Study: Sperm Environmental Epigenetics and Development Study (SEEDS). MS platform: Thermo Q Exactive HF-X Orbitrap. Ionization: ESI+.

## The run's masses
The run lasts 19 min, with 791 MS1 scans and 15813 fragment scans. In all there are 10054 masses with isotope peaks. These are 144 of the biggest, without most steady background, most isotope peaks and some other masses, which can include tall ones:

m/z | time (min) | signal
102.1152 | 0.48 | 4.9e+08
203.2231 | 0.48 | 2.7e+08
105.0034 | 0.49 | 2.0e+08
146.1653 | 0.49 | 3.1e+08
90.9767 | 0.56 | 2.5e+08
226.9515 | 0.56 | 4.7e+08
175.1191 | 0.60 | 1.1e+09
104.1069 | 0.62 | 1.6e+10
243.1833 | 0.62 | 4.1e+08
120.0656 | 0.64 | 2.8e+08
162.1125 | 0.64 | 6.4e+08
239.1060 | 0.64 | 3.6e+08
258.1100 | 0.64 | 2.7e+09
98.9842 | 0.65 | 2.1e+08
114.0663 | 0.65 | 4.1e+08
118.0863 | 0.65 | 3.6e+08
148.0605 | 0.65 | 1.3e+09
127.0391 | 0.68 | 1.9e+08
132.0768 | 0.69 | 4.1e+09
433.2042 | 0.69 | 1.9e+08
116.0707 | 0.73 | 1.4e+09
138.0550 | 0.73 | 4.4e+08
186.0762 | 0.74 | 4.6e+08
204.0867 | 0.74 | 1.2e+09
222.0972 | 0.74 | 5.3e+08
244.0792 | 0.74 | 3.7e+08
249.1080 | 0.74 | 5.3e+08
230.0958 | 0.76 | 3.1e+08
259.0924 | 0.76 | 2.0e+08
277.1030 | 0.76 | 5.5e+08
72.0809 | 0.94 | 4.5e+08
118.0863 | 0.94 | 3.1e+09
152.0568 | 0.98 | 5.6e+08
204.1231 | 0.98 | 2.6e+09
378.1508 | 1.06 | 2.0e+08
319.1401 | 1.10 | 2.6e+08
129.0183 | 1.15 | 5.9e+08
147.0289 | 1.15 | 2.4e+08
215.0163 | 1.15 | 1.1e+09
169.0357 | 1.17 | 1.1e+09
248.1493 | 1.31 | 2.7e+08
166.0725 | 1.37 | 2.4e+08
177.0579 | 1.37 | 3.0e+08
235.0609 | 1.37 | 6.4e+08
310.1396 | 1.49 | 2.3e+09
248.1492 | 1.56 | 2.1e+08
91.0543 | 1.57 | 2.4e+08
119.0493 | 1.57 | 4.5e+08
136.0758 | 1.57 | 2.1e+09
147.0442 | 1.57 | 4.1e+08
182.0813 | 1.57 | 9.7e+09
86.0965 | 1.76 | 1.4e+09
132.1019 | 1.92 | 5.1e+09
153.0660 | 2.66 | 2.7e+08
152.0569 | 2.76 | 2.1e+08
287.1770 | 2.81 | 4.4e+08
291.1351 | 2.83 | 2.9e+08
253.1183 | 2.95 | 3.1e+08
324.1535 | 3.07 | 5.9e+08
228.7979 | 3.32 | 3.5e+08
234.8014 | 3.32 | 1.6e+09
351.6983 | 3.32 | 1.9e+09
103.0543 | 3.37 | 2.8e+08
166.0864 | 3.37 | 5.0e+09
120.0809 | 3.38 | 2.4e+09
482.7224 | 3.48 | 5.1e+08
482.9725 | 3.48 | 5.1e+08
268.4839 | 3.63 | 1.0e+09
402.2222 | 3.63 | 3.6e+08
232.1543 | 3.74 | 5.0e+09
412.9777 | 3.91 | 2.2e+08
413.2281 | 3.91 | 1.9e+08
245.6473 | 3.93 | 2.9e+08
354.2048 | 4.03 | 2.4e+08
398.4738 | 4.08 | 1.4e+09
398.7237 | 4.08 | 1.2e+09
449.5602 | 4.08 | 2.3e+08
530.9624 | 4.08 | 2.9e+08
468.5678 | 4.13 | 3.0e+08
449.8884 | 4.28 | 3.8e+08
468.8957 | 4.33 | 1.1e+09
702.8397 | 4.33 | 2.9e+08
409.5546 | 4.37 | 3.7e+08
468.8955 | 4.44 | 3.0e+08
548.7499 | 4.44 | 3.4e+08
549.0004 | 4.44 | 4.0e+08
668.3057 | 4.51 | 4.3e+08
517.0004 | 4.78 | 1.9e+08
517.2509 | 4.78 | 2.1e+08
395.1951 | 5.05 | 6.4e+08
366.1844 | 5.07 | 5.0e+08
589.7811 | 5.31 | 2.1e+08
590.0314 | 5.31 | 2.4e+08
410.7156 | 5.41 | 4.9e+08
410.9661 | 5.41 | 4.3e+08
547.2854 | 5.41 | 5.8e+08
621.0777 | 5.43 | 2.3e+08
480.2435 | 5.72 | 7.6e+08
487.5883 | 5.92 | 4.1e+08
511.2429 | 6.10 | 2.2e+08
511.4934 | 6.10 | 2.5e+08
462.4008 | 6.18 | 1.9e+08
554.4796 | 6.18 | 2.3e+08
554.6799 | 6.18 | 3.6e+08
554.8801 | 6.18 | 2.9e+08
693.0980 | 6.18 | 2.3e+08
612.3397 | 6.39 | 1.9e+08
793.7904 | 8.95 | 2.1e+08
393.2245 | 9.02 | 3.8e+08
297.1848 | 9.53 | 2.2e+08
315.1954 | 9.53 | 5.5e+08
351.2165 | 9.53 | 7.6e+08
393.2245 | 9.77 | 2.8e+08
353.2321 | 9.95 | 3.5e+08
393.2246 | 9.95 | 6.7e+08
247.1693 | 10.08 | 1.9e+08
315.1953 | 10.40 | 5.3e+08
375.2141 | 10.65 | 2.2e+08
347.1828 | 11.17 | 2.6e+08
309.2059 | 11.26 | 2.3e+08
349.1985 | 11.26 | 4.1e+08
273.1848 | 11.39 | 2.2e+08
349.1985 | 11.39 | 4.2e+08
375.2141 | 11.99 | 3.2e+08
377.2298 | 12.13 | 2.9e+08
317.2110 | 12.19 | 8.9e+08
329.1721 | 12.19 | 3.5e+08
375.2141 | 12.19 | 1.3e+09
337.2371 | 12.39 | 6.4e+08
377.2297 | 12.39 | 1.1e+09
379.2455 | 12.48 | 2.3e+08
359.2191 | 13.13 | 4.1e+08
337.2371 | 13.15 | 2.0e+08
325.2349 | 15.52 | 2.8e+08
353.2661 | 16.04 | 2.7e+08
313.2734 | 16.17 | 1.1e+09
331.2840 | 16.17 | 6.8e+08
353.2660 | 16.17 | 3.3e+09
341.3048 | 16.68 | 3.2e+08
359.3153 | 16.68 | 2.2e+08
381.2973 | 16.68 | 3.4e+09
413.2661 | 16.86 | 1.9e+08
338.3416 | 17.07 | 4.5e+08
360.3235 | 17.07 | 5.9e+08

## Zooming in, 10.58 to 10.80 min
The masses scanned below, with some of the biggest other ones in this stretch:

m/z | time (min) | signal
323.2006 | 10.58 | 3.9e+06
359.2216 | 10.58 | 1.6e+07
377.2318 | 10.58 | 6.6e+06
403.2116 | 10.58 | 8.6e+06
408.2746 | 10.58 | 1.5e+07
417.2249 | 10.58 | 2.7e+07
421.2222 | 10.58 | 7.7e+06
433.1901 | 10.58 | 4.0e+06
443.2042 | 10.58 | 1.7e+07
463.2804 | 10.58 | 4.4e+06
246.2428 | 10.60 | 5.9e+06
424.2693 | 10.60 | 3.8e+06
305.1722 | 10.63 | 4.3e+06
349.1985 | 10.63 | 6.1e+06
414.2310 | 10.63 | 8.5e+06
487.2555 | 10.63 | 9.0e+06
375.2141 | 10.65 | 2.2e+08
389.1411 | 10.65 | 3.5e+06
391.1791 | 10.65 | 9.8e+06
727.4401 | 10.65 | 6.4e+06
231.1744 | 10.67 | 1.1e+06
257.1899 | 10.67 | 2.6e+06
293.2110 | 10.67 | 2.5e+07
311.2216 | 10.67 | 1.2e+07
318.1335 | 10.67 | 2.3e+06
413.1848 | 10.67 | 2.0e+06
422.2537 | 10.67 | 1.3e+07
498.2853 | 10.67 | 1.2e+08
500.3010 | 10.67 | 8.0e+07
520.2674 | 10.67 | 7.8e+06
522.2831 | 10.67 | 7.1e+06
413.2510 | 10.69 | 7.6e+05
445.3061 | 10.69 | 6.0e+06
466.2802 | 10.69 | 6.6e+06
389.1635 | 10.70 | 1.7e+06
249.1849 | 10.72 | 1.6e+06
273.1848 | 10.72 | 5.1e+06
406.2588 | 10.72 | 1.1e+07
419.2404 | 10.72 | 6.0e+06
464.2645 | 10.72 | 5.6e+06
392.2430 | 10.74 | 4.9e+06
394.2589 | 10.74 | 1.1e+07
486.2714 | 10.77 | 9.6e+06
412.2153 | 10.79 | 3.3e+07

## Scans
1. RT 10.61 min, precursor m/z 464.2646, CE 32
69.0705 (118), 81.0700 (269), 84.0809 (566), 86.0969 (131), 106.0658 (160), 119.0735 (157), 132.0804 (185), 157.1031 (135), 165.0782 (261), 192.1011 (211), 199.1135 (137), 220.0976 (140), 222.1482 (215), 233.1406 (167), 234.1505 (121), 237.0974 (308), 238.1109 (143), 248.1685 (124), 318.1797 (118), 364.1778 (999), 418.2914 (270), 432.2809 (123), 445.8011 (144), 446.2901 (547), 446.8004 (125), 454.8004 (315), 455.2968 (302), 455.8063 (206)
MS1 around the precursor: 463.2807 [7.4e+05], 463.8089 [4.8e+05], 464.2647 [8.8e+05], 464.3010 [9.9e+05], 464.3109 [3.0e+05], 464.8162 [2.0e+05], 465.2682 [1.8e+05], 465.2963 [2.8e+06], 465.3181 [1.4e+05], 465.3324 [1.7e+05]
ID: Ion formula probably C25H38NO7+. A better scan would help confirm this. The spectrum may be mixed.

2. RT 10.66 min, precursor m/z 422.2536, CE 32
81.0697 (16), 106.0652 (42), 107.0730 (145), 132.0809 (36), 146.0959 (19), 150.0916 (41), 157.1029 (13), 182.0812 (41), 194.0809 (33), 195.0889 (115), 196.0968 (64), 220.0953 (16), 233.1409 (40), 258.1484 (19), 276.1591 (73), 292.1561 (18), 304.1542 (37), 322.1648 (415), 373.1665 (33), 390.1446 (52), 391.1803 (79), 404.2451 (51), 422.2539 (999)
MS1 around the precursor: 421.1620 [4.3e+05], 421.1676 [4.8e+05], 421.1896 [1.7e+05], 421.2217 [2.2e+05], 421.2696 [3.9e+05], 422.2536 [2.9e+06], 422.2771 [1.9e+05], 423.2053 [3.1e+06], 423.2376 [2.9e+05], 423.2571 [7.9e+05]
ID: Ion formula probably C23H36NO6+. Confidence 0.51.
Peak assignments: m/z 422.2539 precursor | m/z 322.1648 C17H24NO5+ | m/z 304.1542 C17H22NO4+ | m/z 276.1591 C16H22NO3+ | m/z 258.1484 C16H20NO2+ | m/z 196.0968 C10H14NO3+ | m/z 195.0889 C10H13NO3+• | m/z 194.0809 C10H12NO3+ | m/z 182.0812 C9H12NO3+ | m/z 150.0916 C9H12NO+ | m/z 146.0959 C10H12N+ | m/z 132.0809 C9H10N+ | m/z 107.0730 C7H9N+• | m/z 106.0652 C7H8N+

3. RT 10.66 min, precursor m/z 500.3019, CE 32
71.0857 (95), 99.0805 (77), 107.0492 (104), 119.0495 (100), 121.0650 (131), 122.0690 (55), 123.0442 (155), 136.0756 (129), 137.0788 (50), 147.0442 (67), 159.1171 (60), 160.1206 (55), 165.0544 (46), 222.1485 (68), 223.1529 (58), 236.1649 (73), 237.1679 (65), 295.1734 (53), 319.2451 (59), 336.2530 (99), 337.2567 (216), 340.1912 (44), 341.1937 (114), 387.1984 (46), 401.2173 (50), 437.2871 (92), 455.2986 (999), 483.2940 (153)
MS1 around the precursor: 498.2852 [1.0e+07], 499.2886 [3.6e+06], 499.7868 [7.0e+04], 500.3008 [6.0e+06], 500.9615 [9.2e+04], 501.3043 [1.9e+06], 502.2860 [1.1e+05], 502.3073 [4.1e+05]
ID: The ion is C29H42NO6+. A better scan would help confirm this.

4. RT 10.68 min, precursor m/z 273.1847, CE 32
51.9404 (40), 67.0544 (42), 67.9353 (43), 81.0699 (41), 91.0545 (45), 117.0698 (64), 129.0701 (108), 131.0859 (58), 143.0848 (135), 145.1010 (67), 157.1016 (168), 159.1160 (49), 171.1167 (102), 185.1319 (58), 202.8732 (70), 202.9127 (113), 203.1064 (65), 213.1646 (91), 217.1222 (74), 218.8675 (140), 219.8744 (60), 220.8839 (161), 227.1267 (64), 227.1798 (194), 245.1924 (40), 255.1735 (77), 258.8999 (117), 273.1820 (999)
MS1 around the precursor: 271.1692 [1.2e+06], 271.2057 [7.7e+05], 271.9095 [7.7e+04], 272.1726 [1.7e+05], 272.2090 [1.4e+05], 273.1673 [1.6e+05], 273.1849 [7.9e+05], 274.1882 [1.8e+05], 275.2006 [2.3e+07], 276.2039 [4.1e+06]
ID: Losses from the precursor: H2O to 255.1735, CH2O2 to 227.1798, C4H8 to 217.1222, C2H4O2 to 213.1646. Small ions: 171.1167 C13H15+, 157.1016 C12H13+, 145.1010 C11H13+, 131.0859 C10H11+, 129.0701 C10H9+, 117.0698 C9H9+, 91.0545 C7H7+, 81.0699 C6H9+, 67.0544 C5H7+. Commonly read as 91.0545 (benzyl or tropylium), though other structures fit. No confident formula. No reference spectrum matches.

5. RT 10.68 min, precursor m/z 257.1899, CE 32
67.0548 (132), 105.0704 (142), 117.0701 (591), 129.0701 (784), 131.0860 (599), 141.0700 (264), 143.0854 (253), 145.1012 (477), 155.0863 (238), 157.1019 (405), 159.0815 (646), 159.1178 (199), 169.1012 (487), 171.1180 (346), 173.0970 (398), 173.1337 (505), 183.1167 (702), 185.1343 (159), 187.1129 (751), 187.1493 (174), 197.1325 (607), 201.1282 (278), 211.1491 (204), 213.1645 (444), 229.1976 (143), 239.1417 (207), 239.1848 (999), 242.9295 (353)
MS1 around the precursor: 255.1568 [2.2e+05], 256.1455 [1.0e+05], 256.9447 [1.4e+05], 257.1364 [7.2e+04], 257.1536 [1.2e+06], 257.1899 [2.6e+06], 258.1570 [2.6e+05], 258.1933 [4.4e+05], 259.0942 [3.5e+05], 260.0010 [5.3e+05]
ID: Losses from the precursor: C2H6O to 211.1491, C4H8 to 201.1282. Small ions: 169.1012 C13H13+, 157.1019 C12H13+, 155.0863 C12H11+, 145.1012 C11H13+, 143.0854 C11H11+, 141.0700 C11H9+, 131.0860 C10H11+, 129.0701 C10H9+, 117.0701 C9H9+, 105.0704 C8H9+, 67.0548 C5H7+. No confident formula. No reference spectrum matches.

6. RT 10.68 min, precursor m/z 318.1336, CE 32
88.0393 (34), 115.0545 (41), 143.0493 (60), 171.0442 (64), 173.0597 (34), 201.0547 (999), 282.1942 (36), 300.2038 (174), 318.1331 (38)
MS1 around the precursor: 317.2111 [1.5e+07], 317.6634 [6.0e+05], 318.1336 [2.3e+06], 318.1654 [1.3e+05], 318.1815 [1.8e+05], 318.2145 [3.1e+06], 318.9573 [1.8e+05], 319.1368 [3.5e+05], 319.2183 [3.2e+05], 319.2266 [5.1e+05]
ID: The ion is C17H20NO5+. Confidence 0.96.
Peak assignments: m/z 318.1331 precursor | m/z 201.0547 C12H9O3+ | m/z 171.0442 C11H7O2+ | m/z 143.0493 C10H7O+ | m/z 115.0545 C9H7+

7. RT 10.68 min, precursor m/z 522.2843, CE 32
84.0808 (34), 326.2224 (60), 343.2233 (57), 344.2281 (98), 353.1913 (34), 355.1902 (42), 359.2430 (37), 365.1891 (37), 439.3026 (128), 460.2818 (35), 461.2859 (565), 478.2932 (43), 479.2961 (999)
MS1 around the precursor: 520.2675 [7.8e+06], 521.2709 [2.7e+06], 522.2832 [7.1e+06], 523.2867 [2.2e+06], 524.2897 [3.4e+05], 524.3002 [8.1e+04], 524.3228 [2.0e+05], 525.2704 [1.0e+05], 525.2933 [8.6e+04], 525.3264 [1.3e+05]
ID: Ion formula probably C29H41NNaO6+. This ion alone may not settle the call. Much of the strong signal is not assigned to this ion.

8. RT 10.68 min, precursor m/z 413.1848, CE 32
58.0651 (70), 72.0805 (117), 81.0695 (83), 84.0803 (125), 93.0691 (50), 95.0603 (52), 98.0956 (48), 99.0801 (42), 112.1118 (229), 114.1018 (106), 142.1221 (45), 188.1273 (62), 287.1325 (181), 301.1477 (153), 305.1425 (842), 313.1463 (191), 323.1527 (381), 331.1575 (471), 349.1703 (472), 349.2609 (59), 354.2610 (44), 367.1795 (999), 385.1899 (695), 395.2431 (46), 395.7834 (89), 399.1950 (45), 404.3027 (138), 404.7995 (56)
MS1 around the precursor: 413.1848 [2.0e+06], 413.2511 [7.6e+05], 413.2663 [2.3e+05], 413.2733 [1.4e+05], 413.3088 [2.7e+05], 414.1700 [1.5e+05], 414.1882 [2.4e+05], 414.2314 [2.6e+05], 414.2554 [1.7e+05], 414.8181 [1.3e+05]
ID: Losses from the precursor: CO to 385.1899, CH2O2 to 367.1795. Small ions: 112.1118 C7H14N+, 95.0603 C5H7N2+, 84.0803 C5H10N+, 81.0695 C6H9+, 72.0805 C4H10N+, 58.0651 C3H8N+. No confident formula. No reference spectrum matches.

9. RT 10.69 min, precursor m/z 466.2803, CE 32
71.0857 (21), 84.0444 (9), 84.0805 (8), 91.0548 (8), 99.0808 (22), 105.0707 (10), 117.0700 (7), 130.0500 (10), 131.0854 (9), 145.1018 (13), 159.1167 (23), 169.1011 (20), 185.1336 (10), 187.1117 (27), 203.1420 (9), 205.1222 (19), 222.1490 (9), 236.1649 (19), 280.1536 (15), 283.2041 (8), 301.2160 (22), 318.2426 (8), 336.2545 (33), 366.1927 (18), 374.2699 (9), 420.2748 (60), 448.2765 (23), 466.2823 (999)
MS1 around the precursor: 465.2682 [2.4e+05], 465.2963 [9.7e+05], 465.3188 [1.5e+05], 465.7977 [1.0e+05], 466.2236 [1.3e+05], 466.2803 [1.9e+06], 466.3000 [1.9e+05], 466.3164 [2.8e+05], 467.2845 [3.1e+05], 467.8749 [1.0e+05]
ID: C25H40NO7+; most likely C25H39NO7 as [M+H]+. No structure assigned. Confidence 0.82.
Peak assignments: m/z 466.2823 precursor | m/z 420.2748 C24H38NO5+ | m/z 374.2699 C23H36NO3+ | m/z 366.1927 C19H28NO6+ | m/z 336.2545 C20H34NO3+ | m/z 318.2426 C20H32NO2+ | m/z 301.2160 C20H29O2+ | m/z 236.1649 C14H22NO2+ | m/z 222.1490 C13H20NO2+ | m/z 205.1222 C13H17O2+ | m/z 187.1117 C13H15O+ | m/z 185.1336 C14H17+ | m/z 169.1011 C13H13+ | m/z 159.1167 C12H15+ | m/z 145.1018 C11H13+ | m/z 131.0854 C10H11+ | m/z 130.0500 C5H8NO3+ | m/z 117.0700 C9H9+ | m/z 105.0707 C8H9+ | m/z 99.0808 C6H11O+ | m/z 91.0548 C7H7+ | m/z 84.0805 C5H10N+ | m/z 84.0444 C4H6NO+ | m/z 71.0857 C5H11+

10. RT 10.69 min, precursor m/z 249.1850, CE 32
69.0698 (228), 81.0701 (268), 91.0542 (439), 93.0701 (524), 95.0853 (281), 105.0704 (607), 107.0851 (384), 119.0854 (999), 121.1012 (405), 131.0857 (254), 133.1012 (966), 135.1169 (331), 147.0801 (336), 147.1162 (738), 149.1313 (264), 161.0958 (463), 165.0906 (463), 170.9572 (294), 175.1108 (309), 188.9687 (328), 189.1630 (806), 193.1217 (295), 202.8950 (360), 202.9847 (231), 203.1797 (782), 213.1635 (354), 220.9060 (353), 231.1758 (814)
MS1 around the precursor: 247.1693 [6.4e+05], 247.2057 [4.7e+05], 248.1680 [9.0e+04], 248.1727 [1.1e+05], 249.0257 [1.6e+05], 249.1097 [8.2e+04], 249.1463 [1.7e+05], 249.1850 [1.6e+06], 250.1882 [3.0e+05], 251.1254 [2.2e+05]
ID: Losses from the precursor: H2O to 231.1758, 2 H2O to 213.1635, CH2O2 to 203.1797, C2H4O2 to 189.1630. Small ions: 161.0958 C11H13O+, 135.1169 C10H15+, 133.1012 C10H13+, 131.0857 C10H11+, 121.1012 C9H13+, 119.0854 C9H11+, 105.0704 C8H9+, 95.0853 C7H11+, 93.0701 C7H9+, 91.0542 C7H7+, 81.0701 C6H9+, 69.0698 C5H9+. Commonly read as 91.0542 (benzyl or tropylium), though other structures fit. No confident formula. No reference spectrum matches.

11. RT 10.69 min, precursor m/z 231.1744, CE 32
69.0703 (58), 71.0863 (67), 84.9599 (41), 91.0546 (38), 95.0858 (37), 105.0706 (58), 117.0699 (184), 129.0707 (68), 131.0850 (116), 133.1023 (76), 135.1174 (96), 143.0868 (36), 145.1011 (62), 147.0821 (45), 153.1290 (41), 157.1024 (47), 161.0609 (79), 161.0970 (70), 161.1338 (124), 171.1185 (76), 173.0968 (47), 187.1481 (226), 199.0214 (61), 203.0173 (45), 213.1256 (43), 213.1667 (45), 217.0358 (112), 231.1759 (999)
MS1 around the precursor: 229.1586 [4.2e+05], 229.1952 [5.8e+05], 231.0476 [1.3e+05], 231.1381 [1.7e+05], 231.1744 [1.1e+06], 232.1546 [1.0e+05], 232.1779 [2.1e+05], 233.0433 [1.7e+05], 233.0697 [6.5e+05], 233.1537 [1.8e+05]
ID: The ion is C16H23O+. Confidence 1.00.
Peak assignments: m/z 231.1759 precursor | m/z 187.1481 C14H19+ | m/z 173.0968 C12H13O+ | m/z 161.0970 C11H13O+ | m/z 145.1011 C11H13+ | m/z 135.1174 C10H15+ | m/z 133.1023 C10H13+ | m/z 131.0850 C10H11+ | m/z 129.0707 C10H9+ | m/z 117.0699 C9H9+ | m/z 105.0706 C8H9+ | m/z 95.0858 C7H11+ | m/z 91.0546 C7H7+ | m/z 71.0863 C5H11+ | m/z 69.0703 C5H9+

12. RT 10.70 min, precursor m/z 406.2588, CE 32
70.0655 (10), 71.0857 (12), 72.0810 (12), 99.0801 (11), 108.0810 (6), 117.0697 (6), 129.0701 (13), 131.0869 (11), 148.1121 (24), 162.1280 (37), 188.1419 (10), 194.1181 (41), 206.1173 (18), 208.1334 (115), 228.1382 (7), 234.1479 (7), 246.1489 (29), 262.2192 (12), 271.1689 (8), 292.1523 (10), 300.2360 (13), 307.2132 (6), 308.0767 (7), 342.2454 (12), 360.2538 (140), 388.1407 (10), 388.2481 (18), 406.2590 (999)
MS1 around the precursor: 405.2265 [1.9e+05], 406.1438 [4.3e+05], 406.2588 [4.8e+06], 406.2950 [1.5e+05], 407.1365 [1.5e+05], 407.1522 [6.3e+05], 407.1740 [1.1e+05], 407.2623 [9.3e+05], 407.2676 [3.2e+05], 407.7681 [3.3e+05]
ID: The ion is C23H36NO5+. Confidence 0.99.
Peak assignments: m/z 406.2590 precursor | m/z 388.2481 C23H34NO4+ | m/z 360.2538 C22H34NO3+ | m/z 271.1689 C18H23O2+ | m/z 246.1489 C15H20NO2+ | m/z 228.1382 C15H18NO+ | m/z 208.1334 C12H18NO2+ | m/z 206.1173 C12H16NO2+ | m/z 194.1181 C11H16NO2+ | m/z 162.1280 C11H16N+ | m/z 148.1121 C10H14N+ | m/z 129.0701 C10H9+ | m/z 117.0697 C9H9+ | m/z 108.0810 C7H10N+ | m/z 99.0801 C6H11O+ | m/z 72.0810 C4H10N+ | m/z 71.0857 C5H11+ | m/z 70.0655 C4H8N+

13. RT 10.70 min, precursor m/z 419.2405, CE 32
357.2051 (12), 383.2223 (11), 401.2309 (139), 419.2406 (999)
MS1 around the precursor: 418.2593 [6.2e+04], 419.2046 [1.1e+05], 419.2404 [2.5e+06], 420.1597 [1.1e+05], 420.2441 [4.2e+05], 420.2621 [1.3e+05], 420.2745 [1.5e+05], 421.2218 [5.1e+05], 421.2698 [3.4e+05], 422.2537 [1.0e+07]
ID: C22H36NaO6+; most likely C22H36O6 as [M+Na]+. No structure assigned. Confidence 0.97.
Peak assignments: m/z 419.2406 precursor | m/z 401.2309 C22H34NaO5+
Structure candidates for C22H36O6 [M+Na]+, most likely first: CCCCCC1(C=CC2C(O)CC(O)C2CC=CCCCC(=O)O)OCCO1, p=0.11 | CC(O)CCC(C)(C)C(O)C=CC1C(O)CC(=O)C1CC=CCCCC(=O)O, p=0.06 | 16,16-dimethyl-6-keto Prostaglandin E1, CCCCC(C)(C)C(O)C=CC1C(O)CC(=O)C1CC(=O)CCCCC(=O)O, p=0.05 | CCCCCC(O)C=CC1C(O)CC(=O)C1CC=CCCCC(=O)OCCO (in silico), p=0.03 | other, p=0.75

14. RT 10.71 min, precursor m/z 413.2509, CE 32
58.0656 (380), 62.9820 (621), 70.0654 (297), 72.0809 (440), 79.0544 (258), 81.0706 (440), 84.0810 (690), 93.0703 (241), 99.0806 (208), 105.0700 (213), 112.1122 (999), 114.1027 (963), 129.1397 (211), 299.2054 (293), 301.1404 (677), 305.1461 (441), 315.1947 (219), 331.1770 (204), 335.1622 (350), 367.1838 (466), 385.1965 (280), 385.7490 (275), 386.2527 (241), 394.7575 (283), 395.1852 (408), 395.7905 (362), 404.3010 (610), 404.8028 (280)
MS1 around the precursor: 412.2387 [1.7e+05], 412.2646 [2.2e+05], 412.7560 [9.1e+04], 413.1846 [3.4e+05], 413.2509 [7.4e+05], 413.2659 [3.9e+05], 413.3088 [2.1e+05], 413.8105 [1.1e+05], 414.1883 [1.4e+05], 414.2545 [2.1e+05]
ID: Small ions: 114.1027 C5H12N3+, 112.1122 C7H14N+, 105.0700 C8H9+, 99.0806 C6H11O+, 93.0703 C7H9+, 84.0810 C5H10N+, 79.0544 C6H7+, 72.0809 C4H10N+, 70.0654 C4H8N+, 58.0656 C3H8N+. Commonly read as 84.0810 (lysine or pipecolate immonium), 70.0654 (proline immonium), though other structures fit. No confident formula. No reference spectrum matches. The spectrum may be mixed.

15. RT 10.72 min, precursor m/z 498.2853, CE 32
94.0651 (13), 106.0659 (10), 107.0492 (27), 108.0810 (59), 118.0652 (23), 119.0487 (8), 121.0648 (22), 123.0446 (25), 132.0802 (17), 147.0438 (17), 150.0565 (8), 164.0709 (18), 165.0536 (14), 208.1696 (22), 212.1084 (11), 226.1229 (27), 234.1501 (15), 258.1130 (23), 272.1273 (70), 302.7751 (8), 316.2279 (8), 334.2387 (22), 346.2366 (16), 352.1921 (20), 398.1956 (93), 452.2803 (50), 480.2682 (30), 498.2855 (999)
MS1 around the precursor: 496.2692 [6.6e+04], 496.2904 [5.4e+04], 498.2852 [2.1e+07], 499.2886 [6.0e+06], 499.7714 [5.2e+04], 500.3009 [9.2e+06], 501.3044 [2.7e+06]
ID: The ion is C29H40NO6+. Confidence 0.98.
Peak assignments: m/z 498.2855 precursor | m/z 452.2803 C28H38NO4+ | m/z 398.1956 C23H28NO5+ | m/z 352.1921 C22H26NO3+ | m/z 334.2387 C20H32NO3+ | m/z 316.2279 C20H30NO2+ | m/z 258.1130 C15H16NO3+ | m/z 234.1501 C14H20NO2+ | m/z 226.1229 C15H16NO+ | m/z 208.1696 C13H22NO+ | m/z 164.0709 C9H10NO2+ | m/z 147.0438 C9H7O2+ | m/z 132.0802 C9H10N+ | m/z 123.0446 C7H7O2+ | m/z 121.0648 C8H9O+ | m/z 119.0487 C8H7O+ | m/z 118.0652 C8H8N+ | m/z 108.0810 C7H10N+ | m/z 107.0492 C7H7O+ | m/z 106.0659 C7H8N+ | m/z 94.0651 C6H8N+

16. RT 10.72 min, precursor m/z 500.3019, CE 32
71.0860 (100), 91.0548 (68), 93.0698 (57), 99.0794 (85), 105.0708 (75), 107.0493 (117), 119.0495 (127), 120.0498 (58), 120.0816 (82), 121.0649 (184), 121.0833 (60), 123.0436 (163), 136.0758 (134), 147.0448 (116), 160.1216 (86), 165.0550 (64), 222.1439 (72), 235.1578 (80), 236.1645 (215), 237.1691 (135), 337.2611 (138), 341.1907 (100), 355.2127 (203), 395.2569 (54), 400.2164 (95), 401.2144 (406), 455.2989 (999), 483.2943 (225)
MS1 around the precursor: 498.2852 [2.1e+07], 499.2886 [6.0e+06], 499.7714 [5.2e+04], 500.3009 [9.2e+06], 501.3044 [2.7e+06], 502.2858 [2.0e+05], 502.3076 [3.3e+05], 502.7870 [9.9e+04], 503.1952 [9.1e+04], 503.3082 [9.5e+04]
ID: C29H42NO6+; most likely C29H41NO6 as [M+H]+. No structure assigned. Confidence 0.76. Class: Carboxylic acids and derivatives. A better scan would help confirm this.
Peak assignments: m/z 355.2127 C19H31O6+ | m/z 337.2611 C20H35NO3+• | m/z 237.1691 C11H25O5+ | m/z 236.1645 C14H22NO2+ | m/z 165.0550 C9H9O3+ | m/z 147.0448 C9H7O2+ | m/z 136.0758 C8H10NO+ | m/z 123.0436 C7H7O2+ | m/z 121.0649 C8H9O+ | m/z 120.0816 C8H10N+ | m/z 119.0495 C8H7O+ | m/z 107.0493 C7H7O+ | m/z 105.0708 C8H9+ | m/z 93.0698 C7H9+ | m/z 91.0548 C7H7+ | m/z 71.0860 C5H11+

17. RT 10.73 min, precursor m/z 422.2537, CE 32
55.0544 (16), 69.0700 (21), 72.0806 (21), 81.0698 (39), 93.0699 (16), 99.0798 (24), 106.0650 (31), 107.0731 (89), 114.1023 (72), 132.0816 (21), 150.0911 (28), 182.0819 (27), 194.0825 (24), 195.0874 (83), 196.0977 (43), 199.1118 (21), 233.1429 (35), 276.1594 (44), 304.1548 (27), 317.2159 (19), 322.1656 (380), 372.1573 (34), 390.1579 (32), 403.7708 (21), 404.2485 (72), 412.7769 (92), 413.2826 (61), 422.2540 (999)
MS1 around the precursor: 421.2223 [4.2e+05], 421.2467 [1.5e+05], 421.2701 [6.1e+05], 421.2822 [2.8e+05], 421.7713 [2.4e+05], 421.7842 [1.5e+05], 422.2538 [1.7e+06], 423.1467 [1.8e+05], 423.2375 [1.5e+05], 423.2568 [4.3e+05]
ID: Ion formula probably C23H36NO6+. Confidence 0.51.
Peak assignments: m/z 422.2540 precursor | m/z 322.1656 C17H24NO5+ | m/z 304.1548 C17H22NO4+ | m/z 276.1594 C16H22NO3+ | m/z 199.1118 C14H15O+ | m/z 196.0977 C10H14NO3+ | m/z 195.0874 C7H15O6+ | m/z 182.0819 C9H12NO3+ | m/z 150.0911 C9H12NO+ | m/z 132.0816 C9H10N+ | m/z 107.0731 C7H9N+• | m/z 106.0650 C7H8N+ | m/z 99.0798 C6H11O+ | m/z 93.0699 C7H9+ | m/z 81.0698 C6H9+ | m/z 72.0806 C4H10N+ | m/z 69.0700 C5H9+ | m/z 55.0544 C4H7+

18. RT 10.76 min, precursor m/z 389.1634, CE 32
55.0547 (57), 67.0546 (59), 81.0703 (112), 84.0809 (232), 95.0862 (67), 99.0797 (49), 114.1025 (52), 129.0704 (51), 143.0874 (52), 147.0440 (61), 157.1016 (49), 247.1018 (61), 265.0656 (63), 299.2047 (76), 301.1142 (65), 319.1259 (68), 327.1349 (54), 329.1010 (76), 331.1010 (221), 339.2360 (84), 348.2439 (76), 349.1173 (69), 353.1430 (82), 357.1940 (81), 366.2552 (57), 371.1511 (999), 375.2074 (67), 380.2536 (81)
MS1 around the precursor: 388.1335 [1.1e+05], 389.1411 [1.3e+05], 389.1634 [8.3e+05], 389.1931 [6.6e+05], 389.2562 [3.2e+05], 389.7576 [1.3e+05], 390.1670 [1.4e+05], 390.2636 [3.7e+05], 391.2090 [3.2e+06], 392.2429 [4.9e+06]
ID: Small ions: 129.0704 C10H9+, 114.1025 C5H12N3+, 95.0862 C7H11+, 84.0809 C5H10N+, 81.0703 C6H9+, 67.0546 C5H7+, 55.0547 C4H7+. Commonly read as 84.0809 (lysine or pipecolate immonium), though other structures fit. Formula candidates: C20H26N2O4P+, score 0.38. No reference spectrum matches. The spectrum may be mixed.

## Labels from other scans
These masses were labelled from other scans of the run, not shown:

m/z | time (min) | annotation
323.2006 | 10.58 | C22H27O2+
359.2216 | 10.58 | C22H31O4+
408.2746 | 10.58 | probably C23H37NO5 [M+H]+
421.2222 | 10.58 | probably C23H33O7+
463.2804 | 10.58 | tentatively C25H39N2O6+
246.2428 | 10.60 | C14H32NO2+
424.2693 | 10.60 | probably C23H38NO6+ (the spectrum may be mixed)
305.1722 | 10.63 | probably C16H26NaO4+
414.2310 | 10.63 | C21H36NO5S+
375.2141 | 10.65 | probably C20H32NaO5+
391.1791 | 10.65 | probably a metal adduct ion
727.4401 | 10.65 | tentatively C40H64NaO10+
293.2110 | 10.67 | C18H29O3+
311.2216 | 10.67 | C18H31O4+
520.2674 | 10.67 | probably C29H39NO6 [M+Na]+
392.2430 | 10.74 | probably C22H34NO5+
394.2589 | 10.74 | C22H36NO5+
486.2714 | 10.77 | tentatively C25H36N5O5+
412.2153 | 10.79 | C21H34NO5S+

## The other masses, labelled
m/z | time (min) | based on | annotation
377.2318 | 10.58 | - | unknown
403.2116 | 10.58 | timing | probably [M+H-H2O]+ of the molecule that gives 421.2222 (C23H32O7)
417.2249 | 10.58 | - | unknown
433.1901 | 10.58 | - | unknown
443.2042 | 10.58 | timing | probably [M+Na]+ of the molecule that gives 421.2222 (C23H32O7)
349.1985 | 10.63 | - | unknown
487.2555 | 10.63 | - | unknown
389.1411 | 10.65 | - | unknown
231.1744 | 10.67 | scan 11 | C16H23O+
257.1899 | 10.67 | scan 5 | unknown
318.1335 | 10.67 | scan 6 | C17H20NO5+
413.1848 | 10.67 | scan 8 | unknown
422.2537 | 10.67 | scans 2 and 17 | tentatively C23H36NO6+
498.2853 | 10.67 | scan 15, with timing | probably [M+H]+ of the molecule that gives 520.2674 (C29H39NO6)
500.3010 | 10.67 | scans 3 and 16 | probably C29H41NO6 [M+H]+
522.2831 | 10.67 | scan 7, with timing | probably [M+Na]+ of the molecule that gives 500.3010 (C29H41NO6)
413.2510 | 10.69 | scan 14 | unknown
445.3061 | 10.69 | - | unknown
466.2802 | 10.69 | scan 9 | probably C25H39NO7 [M+H]+
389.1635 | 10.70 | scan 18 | unknown
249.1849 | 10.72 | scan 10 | unknown
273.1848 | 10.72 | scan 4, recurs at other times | unknown (perhaps background, or a peak's tail)
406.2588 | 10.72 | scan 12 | C23H36NO5+
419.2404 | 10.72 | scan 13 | probably C22H36O6 [M+Na]+
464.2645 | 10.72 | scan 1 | tentatively C25H38NO7+ (the spectrum may be mixed)

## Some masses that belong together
- At 10.58 min, 3 masses probably come from one molecule, C23H32O7: 421.2222 [M+H]+, 443.2042 [M+Na]+ and 403.2116 [M+H-H2O]+.
- At 10.67 min, 2 masses probably come from one molecule, C29H41NO6: 500.3010 [M+H]+ and 522.2831 [M+Na]+.
- At 10.67 min, 2 masses probably come from one molecule, C29H39NO6: 520.2674 [M+Na]+ and 498.2853 [M+H]+.